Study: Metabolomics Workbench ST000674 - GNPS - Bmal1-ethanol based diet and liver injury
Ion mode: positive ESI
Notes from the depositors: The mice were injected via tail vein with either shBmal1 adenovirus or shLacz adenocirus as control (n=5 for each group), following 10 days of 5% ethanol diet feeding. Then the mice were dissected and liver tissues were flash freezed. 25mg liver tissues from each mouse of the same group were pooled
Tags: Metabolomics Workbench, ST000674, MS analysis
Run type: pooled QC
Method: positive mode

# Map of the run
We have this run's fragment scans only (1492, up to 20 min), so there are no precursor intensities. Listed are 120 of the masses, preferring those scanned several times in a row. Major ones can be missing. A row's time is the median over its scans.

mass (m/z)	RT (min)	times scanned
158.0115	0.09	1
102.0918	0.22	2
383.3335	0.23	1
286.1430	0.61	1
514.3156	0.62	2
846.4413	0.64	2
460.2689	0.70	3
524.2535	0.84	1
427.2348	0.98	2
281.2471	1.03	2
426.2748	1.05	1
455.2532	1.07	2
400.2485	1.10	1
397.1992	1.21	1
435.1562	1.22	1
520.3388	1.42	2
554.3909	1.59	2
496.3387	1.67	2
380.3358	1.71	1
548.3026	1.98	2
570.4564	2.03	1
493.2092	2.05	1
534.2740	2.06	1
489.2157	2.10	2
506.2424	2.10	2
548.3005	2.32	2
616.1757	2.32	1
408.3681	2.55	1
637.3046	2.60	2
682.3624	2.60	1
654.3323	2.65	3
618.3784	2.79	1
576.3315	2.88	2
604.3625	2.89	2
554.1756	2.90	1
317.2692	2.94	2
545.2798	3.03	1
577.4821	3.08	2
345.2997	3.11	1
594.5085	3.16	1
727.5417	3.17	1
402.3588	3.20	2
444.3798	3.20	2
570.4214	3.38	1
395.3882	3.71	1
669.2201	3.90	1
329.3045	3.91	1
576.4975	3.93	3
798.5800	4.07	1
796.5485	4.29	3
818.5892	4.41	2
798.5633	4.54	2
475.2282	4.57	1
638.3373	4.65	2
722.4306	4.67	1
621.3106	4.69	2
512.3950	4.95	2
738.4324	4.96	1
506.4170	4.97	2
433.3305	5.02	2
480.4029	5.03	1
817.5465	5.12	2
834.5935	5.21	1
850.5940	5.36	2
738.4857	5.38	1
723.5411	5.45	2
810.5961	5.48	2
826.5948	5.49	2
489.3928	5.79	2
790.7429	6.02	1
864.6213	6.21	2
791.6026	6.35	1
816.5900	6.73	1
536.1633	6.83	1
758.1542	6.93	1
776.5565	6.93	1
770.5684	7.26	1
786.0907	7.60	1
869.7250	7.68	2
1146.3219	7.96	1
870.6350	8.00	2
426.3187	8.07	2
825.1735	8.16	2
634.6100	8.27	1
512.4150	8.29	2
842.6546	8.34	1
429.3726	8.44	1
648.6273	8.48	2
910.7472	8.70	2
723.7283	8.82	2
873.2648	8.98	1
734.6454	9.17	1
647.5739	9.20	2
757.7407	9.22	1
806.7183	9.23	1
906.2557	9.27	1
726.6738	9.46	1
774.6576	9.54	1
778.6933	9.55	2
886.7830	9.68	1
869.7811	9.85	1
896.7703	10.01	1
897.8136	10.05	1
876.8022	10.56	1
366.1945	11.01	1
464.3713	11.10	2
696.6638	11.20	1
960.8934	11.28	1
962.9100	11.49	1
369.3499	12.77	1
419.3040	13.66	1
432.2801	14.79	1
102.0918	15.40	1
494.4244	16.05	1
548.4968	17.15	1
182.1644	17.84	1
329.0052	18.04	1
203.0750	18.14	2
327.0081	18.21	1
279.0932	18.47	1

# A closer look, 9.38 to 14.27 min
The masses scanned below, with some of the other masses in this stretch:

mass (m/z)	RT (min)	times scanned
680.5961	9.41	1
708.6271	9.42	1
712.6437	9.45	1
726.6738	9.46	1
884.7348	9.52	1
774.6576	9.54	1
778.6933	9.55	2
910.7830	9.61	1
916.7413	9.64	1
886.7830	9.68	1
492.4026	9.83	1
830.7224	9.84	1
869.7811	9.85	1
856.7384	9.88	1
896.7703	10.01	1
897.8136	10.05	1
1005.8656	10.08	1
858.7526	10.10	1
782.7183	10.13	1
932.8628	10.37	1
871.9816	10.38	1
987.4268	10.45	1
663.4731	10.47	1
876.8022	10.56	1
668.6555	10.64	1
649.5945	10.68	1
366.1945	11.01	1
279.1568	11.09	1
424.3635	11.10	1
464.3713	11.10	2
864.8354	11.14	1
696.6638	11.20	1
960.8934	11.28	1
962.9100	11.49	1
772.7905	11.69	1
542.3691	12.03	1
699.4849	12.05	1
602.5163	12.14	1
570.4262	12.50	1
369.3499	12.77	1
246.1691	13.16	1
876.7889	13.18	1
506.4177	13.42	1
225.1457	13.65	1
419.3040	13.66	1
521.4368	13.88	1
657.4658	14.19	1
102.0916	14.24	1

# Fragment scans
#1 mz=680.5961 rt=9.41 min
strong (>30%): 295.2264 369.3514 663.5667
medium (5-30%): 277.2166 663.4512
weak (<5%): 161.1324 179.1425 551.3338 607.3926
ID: Likely formula C45H74O3 ([M+NH4]+, ion C45H78NO3+).
Structure candidates for C45H74O3 [M+NH4]+, most likely first: CCCCCc1oc(CCCCCCC(=O)OC2CCC3(C)C(=CCC4C3CCC3(C)C(C(C)CCCC(C)C)CCC43)C2)c(C)c1C: 0.14; CCCc1oc(CCCCCCCCC(=O)OC2CCC3(C)C(=CCC4C3CCC3(C)C(C(C)CCCC(C)C)CCC43)C2)c(C)c1C: 0.10; none of these: 0.76

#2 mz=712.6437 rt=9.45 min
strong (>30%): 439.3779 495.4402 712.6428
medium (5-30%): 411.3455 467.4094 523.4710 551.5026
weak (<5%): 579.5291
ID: Assigned product ions: 551.5026 C35H67O4+, 495.4402 C31H59O4+, 467.4094 C29H55O4+, 439.3779 C27H51O4+. [M+NH4]+ of TG 40:0, C43H82O6 (rule-based lipid annotation).

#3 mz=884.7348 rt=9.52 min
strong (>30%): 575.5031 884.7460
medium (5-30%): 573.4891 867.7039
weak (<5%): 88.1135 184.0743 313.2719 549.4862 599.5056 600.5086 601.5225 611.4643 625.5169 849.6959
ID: Tentative composition C55H98NO7+.

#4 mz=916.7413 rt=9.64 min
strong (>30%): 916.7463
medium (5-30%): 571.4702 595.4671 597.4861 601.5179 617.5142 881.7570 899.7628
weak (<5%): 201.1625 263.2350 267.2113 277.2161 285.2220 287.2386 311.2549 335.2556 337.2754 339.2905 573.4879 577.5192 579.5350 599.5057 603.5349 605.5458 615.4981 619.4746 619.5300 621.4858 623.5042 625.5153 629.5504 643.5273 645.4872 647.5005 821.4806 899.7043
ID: Peaks explained: 619.5300 C39H71O5+, 617.5142 C39H69O5+, 615.4981 C39H67O5+, 601.5179 C39H69O4+, 597.4861 C39H65O4+, 571.4702 C37H63O4+. Ion formula C59H98NO6+; adduct and structure open. Likely class: Glycerolipids.

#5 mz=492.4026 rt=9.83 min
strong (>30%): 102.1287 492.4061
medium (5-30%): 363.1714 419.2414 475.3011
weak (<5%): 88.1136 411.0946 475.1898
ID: Candidate ion formulas, none certain: C30H54NO4+ 0.24. By mass alone: 102.1287 C6H16N+.

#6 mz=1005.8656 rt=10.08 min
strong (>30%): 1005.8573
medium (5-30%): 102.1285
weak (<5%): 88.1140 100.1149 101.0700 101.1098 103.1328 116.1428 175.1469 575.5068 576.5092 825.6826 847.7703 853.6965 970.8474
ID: By mass alone: 116.1428 C7H18N+, 102.1285 C6H16N+.

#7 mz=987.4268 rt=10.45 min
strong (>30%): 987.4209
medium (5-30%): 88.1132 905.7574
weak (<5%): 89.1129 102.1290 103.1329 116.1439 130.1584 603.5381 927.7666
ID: By mass alone: 116.1439 C7H18N+, 102.1290 C6H16N+, 88.1132 C5H14N+.

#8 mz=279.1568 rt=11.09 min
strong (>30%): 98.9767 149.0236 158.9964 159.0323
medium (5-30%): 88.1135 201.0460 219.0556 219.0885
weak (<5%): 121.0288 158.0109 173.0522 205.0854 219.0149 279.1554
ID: Reads as calcium adduct ion (CaC10H27N2O4+).

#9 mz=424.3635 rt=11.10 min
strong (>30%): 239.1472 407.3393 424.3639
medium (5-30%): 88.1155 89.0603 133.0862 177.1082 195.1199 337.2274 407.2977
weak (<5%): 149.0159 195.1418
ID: Tentative composition C22H50NO6+. The call may need more than this one scan.

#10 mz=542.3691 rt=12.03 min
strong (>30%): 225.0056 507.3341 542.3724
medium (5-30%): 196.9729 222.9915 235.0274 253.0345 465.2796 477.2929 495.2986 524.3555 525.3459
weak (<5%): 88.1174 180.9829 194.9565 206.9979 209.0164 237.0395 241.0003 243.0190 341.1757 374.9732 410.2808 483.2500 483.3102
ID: Precursor loses NH3 to 525.3459, H2O + NH3 to 507.3341.

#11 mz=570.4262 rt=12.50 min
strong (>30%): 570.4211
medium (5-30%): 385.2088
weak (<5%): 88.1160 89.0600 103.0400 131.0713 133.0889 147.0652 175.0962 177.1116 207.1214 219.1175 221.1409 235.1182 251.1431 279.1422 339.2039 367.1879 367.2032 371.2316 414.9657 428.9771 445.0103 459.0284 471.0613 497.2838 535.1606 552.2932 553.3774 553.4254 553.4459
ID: By mass alone: 131.0713 C6H11O3+, 103.0400 C4H7O3+, 89.0600 C4H9O2+.

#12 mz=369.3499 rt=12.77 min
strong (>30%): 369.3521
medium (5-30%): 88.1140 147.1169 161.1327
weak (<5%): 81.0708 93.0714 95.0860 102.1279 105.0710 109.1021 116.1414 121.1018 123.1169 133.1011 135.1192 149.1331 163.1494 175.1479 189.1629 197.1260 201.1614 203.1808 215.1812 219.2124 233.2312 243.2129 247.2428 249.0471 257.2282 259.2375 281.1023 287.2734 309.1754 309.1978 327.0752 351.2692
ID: Assigned ions: 161.1327 C12H17+, 147.1169 C11H15+. Tentative composition C27H45+.

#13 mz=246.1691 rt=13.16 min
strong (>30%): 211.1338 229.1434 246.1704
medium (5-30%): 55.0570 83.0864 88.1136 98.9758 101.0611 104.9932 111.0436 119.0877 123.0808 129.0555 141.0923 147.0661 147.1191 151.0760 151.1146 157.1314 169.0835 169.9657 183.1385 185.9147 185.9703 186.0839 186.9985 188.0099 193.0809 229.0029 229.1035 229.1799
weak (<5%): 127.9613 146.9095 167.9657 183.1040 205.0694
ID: Candidate ion formulas, none certain: C12H24NO4+ 0.79. If C12H24NO4+: fragments: 229.1434 C12H21O4+, 211.1338 C12H19O3+, 129.0555 C6H9O3+, 111.0436 C6H7O2+. Precursor loses NH3 to 229.1434, H2O + NH3 to 211.1338.

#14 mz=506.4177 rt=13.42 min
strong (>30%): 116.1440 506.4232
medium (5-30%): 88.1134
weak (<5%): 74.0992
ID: Candidate ion formulas, none certain: C31H56NO4+ 0.17. By mass alone: 116.1440 C7H18N+.

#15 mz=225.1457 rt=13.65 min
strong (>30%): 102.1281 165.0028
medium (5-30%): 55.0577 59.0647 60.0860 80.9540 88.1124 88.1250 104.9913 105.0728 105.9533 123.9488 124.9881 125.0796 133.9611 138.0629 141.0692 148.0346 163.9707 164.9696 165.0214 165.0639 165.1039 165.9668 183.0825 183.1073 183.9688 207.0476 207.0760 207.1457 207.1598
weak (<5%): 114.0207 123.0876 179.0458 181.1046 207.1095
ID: By mass alone: 88.1124 C5H14N+.

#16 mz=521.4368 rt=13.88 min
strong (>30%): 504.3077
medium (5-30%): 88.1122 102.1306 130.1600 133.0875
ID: By mass alone: 130.1600 C8H20N+, 88.1122 C5H14N+.

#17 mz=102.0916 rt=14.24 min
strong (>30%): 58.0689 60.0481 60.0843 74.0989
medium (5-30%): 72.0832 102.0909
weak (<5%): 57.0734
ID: Tentative composition C5H12NO+.

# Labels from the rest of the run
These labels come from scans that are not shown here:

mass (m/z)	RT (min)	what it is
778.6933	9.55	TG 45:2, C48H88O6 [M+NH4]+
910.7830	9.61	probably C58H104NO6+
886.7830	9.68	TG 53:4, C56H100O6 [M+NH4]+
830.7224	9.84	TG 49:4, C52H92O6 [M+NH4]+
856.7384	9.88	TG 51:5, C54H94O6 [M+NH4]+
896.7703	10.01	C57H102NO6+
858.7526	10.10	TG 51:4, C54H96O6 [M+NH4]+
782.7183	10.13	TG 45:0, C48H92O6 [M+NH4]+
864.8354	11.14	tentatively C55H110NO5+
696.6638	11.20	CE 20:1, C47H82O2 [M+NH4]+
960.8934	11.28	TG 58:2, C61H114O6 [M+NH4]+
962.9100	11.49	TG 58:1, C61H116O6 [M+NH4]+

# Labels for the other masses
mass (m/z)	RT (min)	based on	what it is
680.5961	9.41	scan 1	probably C45H74O3 [M+NH4]+
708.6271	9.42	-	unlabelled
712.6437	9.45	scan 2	TG 40:0, C43H82O6 [M+NH4]+
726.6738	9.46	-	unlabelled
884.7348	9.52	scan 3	tentatively C55H98NO7+
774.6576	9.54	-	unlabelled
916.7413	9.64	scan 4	C59H98NO6+
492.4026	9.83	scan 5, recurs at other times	unlabelled (perhaps background, or a peak's tail)
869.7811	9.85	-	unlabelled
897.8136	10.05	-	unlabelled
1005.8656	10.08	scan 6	unlabelled
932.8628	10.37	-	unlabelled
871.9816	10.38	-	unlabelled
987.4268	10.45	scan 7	unlabelled
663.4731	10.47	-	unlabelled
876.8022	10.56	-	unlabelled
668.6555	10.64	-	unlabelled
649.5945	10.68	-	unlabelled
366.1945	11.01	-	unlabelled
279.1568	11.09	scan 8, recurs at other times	probably a calcium adduct ion (perhaps background, or a peak's tail)
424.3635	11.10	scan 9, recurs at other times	tentatively C22H50NO6+ (perhaps background, or a peak's tail)
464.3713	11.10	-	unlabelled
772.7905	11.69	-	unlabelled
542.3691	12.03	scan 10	unlabelled
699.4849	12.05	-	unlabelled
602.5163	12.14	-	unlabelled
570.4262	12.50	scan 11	unlabelled
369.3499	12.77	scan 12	tentatively C27H45+
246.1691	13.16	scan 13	unlabelled
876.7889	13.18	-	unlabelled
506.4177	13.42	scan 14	unlabelled
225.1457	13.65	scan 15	unlabelled
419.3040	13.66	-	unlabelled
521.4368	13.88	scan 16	unlabelled
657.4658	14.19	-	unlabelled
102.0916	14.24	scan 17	tentatively C5H12NO+